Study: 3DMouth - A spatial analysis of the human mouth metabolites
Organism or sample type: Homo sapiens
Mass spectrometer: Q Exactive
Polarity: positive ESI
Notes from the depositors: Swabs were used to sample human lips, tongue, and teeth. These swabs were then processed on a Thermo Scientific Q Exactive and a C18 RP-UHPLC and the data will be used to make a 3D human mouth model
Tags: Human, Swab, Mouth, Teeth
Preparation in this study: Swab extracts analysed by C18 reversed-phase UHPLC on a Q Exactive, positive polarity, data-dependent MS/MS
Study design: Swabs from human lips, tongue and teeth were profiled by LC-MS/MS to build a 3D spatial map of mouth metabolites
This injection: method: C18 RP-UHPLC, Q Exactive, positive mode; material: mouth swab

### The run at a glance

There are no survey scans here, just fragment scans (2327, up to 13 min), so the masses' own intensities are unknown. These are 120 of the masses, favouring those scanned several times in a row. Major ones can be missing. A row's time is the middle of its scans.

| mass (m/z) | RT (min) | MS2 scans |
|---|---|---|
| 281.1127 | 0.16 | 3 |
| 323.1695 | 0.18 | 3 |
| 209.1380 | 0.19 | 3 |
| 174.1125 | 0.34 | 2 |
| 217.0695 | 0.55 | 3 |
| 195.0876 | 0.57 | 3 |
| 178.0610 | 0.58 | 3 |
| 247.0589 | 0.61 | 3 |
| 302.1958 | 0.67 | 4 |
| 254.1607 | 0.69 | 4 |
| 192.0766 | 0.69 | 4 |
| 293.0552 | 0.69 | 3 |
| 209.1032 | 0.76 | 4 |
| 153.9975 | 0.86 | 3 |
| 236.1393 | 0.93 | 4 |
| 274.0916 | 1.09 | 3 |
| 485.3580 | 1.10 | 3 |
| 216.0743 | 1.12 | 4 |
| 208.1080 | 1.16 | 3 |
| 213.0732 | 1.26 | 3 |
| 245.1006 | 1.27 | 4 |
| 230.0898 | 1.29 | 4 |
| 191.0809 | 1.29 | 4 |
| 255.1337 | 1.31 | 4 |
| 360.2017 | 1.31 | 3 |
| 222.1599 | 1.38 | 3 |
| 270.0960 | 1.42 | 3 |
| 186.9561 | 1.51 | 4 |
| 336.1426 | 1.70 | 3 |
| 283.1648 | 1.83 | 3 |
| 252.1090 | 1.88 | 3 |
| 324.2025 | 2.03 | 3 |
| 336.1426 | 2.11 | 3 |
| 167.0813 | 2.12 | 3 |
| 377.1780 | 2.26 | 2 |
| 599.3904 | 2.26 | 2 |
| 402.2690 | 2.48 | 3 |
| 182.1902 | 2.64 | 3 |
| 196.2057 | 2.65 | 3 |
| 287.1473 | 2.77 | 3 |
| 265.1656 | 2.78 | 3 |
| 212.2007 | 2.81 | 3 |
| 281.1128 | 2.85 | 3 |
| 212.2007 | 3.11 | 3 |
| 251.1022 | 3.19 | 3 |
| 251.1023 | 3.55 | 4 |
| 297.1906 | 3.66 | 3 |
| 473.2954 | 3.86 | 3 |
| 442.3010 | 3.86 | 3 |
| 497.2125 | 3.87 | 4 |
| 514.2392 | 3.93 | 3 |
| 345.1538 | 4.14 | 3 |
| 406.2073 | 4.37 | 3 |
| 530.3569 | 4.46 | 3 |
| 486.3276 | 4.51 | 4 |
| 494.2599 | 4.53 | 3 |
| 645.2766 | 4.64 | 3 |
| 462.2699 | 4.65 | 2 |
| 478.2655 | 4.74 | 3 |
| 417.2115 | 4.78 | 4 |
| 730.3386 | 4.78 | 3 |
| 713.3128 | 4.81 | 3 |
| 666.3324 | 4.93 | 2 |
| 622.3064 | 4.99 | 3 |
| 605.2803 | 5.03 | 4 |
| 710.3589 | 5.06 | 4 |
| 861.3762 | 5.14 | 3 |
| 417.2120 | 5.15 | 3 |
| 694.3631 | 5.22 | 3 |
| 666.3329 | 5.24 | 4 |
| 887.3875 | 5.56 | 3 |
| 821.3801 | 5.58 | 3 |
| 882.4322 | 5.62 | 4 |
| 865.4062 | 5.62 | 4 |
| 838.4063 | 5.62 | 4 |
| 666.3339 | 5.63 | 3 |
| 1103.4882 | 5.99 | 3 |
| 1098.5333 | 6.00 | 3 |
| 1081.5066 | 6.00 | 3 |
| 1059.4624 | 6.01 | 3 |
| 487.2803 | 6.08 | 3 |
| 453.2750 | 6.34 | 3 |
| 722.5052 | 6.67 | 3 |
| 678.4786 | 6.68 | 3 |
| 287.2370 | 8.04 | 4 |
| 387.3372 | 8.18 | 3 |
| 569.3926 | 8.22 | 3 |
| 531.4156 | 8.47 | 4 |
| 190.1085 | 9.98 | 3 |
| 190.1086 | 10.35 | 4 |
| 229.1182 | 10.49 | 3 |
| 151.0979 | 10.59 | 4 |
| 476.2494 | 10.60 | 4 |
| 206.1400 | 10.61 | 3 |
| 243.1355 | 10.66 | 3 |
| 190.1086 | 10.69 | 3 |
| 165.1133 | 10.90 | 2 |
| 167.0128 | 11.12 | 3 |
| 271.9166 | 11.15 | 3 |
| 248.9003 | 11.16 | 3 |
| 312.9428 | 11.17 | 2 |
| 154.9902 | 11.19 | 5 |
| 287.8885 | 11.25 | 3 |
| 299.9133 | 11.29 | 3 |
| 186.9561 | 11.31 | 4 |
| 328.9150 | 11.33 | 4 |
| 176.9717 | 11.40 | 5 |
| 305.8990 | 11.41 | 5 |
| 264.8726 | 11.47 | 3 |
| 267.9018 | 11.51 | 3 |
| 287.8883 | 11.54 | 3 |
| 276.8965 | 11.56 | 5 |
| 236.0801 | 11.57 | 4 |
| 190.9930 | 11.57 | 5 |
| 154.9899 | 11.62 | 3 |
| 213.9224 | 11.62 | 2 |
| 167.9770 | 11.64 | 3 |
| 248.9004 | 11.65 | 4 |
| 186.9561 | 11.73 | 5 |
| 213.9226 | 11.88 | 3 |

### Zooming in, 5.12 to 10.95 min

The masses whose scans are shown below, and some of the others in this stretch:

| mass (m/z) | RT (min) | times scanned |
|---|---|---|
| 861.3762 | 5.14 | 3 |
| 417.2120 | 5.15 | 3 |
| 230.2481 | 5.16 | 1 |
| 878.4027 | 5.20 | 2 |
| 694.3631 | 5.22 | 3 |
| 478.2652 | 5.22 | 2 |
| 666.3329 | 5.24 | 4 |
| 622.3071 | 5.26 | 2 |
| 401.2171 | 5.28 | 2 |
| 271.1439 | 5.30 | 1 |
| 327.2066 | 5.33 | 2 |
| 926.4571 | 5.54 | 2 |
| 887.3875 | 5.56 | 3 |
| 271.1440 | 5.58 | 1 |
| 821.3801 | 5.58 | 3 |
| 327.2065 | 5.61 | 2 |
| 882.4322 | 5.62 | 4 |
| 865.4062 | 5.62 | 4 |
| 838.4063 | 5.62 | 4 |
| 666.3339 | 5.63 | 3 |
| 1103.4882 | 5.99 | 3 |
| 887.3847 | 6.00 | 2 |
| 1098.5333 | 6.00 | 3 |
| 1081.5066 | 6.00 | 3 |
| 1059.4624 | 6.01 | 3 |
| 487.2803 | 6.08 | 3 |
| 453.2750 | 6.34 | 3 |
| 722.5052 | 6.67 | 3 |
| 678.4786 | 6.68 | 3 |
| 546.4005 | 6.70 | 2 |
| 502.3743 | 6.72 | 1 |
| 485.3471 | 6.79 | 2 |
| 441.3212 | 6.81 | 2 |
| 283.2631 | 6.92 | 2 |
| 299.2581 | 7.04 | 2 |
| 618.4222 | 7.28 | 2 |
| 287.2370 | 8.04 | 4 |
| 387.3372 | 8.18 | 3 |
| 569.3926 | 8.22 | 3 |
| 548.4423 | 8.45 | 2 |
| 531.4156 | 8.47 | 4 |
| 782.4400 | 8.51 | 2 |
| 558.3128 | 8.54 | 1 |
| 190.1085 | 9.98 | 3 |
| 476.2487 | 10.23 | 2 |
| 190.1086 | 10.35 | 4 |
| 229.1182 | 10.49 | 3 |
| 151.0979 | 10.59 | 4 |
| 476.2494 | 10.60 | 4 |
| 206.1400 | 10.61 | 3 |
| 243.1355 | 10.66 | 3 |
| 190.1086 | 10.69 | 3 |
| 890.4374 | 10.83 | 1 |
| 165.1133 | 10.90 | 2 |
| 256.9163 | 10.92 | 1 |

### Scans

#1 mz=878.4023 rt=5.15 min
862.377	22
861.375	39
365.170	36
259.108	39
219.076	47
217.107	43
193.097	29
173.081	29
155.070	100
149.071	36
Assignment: Tentative composition C41H60N5O16+. Confidence 0.58.
Peaks: 862.377 C40H56N5O16+; 219.076 C9H9N5O2+•; 173.081 C8H13O4+; 149.071 C8H9N2O+

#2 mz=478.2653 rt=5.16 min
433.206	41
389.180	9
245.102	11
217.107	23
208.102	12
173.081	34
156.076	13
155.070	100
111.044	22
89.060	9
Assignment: Low-mass fragments fit 89.060 C4H9O2+.

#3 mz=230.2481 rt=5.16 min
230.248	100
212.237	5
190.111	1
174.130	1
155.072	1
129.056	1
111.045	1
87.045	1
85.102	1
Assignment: Ion formula C14H32NO+; adduct and structure open. Confidence 0.95.
Peaks: 230.248 C14H32NO+ precursor; 212.237 C14H30N+; 85.102 C6H13+
Candidates for C14H31NO [M+H]+, with the chance of each: 14-aminotetradecan-1-ol, NCCCCCCCCCCCCCCO 10%; 1-(dimethylamino)dodecan-2-ol, CCCCCCCCCCC(O)CN(C)C 5%; none of these 85%

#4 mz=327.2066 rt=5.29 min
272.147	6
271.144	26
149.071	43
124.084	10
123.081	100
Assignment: Ion C20H27N2O2+, likely [M+H]+ of C20H26N2O2; structure open. Confidence 0.97.
Peaks: 149.071 C8H9N2O+; 123.081 C8H11O+

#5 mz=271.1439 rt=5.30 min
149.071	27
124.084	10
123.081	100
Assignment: Tentative composition C16H19N2O2+. Confidence 0.80.
Peaks: 149.071 C8H9N2O+; 123.081 C8H11O+

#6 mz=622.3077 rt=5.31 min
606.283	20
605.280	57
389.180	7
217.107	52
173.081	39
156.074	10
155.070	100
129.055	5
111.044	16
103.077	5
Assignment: Ion C28H48NO14+, likely [M+NH4]+ of C28H44O14; structure open. Confidence 0.97. Likely class: Carboxylic acids and derivatives.
Peaks: 605.280 C28H45O14+; 217.107 C10H17O5+; 173.081 C8H13O4+; 129.055 C6H9O3+; 111.044 C6H7O2+

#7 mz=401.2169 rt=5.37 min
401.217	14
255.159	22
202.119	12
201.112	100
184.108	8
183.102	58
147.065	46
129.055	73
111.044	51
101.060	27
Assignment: Ion formula C20H33O8+; adduct and structure open. Confidence 1.00. Likely class: Carboxylic acids and derivatives.
Peaks: 401.217 C20H33O8+ precursor; 201.112 C10H17O4+; 183.102 C10H15O3+; 147.065 C6H11O4+; 129.055 C6H9O3+; 111.044 C6H7O2+; 101.060 C5H9O2+

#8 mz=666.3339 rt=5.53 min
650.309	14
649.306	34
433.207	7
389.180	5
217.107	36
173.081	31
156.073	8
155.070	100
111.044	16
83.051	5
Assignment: Ion C30H52NO15+, likely [M+NH4]+ of C30H48O15; structure open. Confidence 0.96. Likely class: Carboxylic acids and derivatives.
Peaks: 649.306 C30H49O15+; 433.207 C20H33O10+; 173.081 C8H13O4+; 111.044 C6H7O2+; 83.051 C5H7O+
Candidates for C30H48O15 [M+NH4]+, with the chance of each: O=C1CCCCC(=O)OCCOCCOC(=O)CCCCC(=O)OCCOCCOC(=O)CCCCC(=O)OCCOCCO1 (in silico) 21%; none of these 79%

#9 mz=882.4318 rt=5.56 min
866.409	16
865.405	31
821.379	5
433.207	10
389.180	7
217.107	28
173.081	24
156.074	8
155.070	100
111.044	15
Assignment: Ion C40H68NO20+, likely [M+NH4]+ of C40H64O20; structure open. Confidence 0.92.
Peaks: 866.409 C39H64NO20+; 173.081 C8H13O4+; 111.044 C6H7O2+

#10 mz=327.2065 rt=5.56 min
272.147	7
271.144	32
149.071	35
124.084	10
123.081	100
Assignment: Ion C20H27N2O2+, likely [M+H]+ of C20H26N2O2; structure open. Confidence 0.97. Likely class: Benzene and substituted derivatives.
Peaks: 149.071 C8H9N2O+; 123.081 C8H11O+

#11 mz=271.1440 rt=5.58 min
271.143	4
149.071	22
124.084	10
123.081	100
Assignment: Tentative composition C16H19N2O2+. Confidence 0.80.
Peaks: 271.143 C16H19N2O2+ precursor; 149.071 C8H9N2O+; 123.081 C8H11O+

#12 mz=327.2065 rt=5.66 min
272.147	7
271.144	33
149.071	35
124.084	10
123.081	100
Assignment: Ion C20H27N2O2+, likely [M+H]+ of C20H26N2O2; structure open. Confidence 0.97. Likely class: Benzene and substituted derivatives.
Peaks: 149.071 C8H9N2O+; 123.081 C8H11O+

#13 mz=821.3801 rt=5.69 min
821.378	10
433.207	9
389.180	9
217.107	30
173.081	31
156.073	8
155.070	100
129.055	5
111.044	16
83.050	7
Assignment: Ion formula C38H61O19+; adduct and structure open. Another ion of the same compound would help confirm this. Confidence 0.91.
Peaks: 821.378 C38H61O19+ precursor; 433.207 C20H33O10+; 173.081 C8H13O4+; 129.055 C6H9O3+; 111.044 C6H7O2+; 83.050 C5H7O+

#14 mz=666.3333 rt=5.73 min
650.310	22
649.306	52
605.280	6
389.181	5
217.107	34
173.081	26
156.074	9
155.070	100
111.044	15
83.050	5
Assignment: Ion C30H52NO15+, likely [M+NH4]+ of C30H48O15; structure open. Confidence 0.96. Likely class: Carboxylic acids and derivatives.
Peaks: 389.181 C18H29O9+; 173.081 C8H13O4+; 111.044 C6H7O2+; 83.050 C5H7O+
Candidates for C30H48O15 [M+NH4]+, with the chance of each: O=C1CCCCC(=O)OCCOCCOC(=O)CCCCC(=O)OCCOCCOC(=O)CCCCC(=O)OCCOCCO1 (in silico) 21%; none of these 79%

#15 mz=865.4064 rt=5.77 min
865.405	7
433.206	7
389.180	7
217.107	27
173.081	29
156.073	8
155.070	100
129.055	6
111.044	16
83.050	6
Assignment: This mass peaks at the same time as that of scan 9, and together they fit one molecule, C40H64O20, as [M+NH4]+ there and [M+H]+ here. The ion is then C40H65O20+.
Peaks: 865.405 C40H65O20+ precursor; 173.081 C8H13O4+; 129.055 C6H9O3+; 111.044 C6H7O2+; 83.050 C5H7O+

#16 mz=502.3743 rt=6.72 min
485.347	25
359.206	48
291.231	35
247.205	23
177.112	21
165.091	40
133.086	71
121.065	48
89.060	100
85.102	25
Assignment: Ion formula C27H52NO7+; adduct and structure open. Another ion of the same compound would help confirm this. Confidence 0.92.
Peaks: 165.091 C10H13O2+; 121.065 C8H9O+; 85.102 C6H13+

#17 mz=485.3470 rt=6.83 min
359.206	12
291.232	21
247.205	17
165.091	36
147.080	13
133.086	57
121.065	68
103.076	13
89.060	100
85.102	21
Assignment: [M+H]+ of C27H48O7; a weak lead is CCCCCCCCCc1ccc(OCCOCCOCCOCCOCCOCCO)cc1 or something close to it. Confidence 0.51. Likely class: Benzene and substituted derivatives.
Peaks: 165.091 C10H13O2+; 147.080 C10H11O+; 121.065 C8H9O+; 103.076 C5H11O2+; 85.102 C6H13+
Candidates for C27H48O7 [M+H]+, with the chance of each: CCCCCCCCCc1ccc(OCCOCCOCCOCCOCCOCCO)cc1 12%; CCCCCCC(C)(C)c1ccc(OCCOCCOCCOCCOCCOCCO)cc1 12%; none of these 76%

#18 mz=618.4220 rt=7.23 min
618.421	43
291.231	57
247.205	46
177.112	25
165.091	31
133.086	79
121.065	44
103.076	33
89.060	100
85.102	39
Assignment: Ion C32H60NO10+, likely [M+NH4]+ of C32H56O10; structure open. Confidence 0.98.
Peaks: 618.421 C32H60NO10+ precursor; 177.112 C8H17O4+; 165.091 C10H13O2+; 121.065 C8H9O+; 103.076 C5H11O2+; 89.060 C4H9O2+; 85.102 C6H13+

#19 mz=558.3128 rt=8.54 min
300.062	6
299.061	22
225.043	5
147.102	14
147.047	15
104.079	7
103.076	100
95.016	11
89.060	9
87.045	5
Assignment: Low-mass fragments fit 89.060 C4H9O2+, 87.045 C4H7O2+.

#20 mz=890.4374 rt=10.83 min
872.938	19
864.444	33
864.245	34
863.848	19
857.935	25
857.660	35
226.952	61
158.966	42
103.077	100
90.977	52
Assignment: No annotation.

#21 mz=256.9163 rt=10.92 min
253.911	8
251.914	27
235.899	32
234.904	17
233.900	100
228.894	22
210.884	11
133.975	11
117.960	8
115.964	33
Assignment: Reads as inorganic or metal-containing ion. Confidence 0.80.

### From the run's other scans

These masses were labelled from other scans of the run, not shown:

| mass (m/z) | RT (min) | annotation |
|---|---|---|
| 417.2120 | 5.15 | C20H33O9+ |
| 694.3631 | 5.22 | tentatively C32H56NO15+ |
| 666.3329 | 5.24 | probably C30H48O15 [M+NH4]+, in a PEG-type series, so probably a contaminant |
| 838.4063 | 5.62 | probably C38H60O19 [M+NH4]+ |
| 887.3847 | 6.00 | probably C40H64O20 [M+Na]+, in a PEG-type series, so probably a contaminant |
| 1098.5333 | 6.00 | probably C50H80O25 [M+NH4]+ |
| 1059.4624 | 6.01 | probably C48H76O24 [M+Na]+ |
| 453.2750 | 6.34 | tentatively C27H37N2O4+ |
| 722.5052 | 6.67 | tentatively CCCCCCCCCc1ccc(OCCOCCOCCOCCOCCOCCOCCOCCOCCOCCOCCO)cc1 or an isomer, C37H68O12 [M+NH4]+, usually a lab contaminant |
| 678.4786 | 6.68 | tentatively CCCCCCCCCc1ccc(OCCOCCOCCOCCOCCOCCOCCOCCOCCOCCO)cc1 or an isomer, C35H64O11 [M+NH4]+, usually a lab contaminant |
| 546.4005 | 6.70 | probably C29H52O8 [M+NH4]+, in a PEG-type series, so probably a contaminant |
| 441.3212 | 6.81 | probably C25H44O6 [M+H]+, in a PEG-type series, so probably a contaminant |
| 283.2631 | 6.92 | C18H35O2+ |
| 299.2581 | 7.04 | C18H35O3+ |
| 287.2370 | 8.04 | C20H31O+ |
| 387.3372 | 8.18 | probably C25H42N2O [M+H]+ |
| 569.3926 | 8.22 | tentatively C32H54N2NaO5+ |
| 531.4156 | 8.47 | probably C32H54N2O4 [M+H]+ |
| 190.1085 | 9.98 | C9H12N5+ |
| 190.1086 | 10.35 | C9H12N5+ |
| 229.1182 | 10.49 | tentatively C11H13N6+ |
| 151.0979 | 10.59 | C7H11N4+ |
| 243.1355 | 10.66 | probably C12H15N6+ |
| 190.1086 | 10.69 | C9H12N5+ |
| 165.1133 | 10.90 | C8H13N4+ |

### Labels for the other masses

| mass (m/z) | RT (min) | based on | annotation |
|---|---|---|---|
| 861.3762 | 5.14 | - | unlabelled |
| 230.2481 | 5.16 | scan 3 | C14H32NO+ |
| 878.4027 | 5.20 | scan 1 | tentatively C41H60N5O16+ |
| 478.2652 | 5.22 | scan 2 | unlabelled |
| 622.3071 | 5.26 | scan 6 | probably C28H44O14 [M+NH4]+, in a PEG-type series, so probably a contaminant |
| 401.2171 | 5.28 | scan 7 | C20H33O8+ |
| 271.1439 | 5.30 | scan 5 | tentatively C16H19N2O2+ |
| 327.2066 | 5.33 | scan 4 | probably C20H26N2O2 [M+H]+ |
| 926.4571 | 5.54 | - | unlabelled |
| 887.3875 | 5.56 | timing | probably [M+Na]+ of the molecule that gives 882.4322 (C40H64O20) |
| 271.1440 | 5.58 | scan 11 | tentatively C16H19N2O2+ |
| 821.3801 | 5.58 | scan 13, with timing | probably [M+H]+ of the molecule that gives 838.4063 (C38H60O19) |
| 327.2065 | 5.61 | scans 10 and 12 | probably C20H26N2O2 [M+H]+ |
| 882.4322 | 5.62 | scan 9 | probably C40H64O20 [M+NH4]+ |
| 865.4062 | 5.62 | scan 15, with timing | probably [M+H]+ of the molecule that gives 882.4322 (C40H64O20) |
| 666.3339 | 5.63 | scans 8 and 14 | probably C30H48O15 [M+NH4]+, in a PEG-type series, so probably a contaminant |
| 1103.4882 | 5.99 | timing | probably [M+Na]+ of the molecule that gives 1098.5333 (C50H80O25) |
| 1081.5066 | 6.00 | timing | probably [M+H]+ of the molecule that gives 1098.5333 (C50H80O25) |
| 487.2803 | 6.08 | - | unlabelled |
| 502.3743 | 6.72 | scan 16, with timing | probably [M+NH4]+ of the molecule that gives 485.3471 (tentatively CCCCCCCCCc1ccc(OCCOCCOCCOCCOCCOCCO)cc1 or an isomer), usually a lab contaminant |
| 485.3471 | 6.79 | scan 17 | tentatively CCCCCCCCCc1ccc(OCCOCCOCCOCCOCCOCCO)cc1 or an isomer, C27H48O7 [M+H]+, usually a lab contaminant |
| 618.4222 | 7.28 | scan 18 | probably C32H56O10 [M+NH4]+, in a PEG-type series, so probably a contaminant |
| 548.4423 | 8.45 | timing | probably [M+NH4]+ of the molecule that gives 531.4156 (C32H54N2O4) |
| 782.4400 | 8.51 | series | probably a PEG-type polymer or detergent, in a series 44.026 Da apart in neutral mass |
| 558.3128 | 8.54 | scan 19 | unlabelled |
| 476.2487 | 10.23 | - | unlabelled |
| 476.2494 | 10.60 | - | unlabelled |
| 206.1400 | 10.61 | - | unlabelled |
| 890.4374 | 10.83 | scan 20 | unlabelled |
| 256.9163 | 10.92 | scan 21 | probably an inorganic or metal-containing ion |

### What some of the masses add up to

- At 5.62 min, 3 masses probably come from one molecule, C40H64O20: 882.4322 [M+NH4]+, 865.4062 [M+H]+ and 887.3875 [M+Na]+.
- At 5.62 min, 2 masses probably come from one molecule, C38H60O19: 838.4063 [M+NH4]+ and 821.3801 [M+H]+.
- At 6.00 min, 3 masses probably come from one molecule, C50H80O25: 1098.5333 [M+NH4]+, 1081.5066 [M+H]+ and 1103.4882 [M+Na]+.
- At 6.79 min, 2 masses probably come from one molecule, tentatively CCCCCCCCCc1ccc(OCCOCCOCCOCCOCCOCCO)cc1 or an isomer (C27H48O7), usually a lab contaminant: 485.3471 [M+H]+ and 502.3743 [M+NH4]+.
- At 8.47 min, 2 masses probably come from one molecule, C32H54N2O4: 531.4156 [M+H]+ and 548.4423 [M+NH4]+.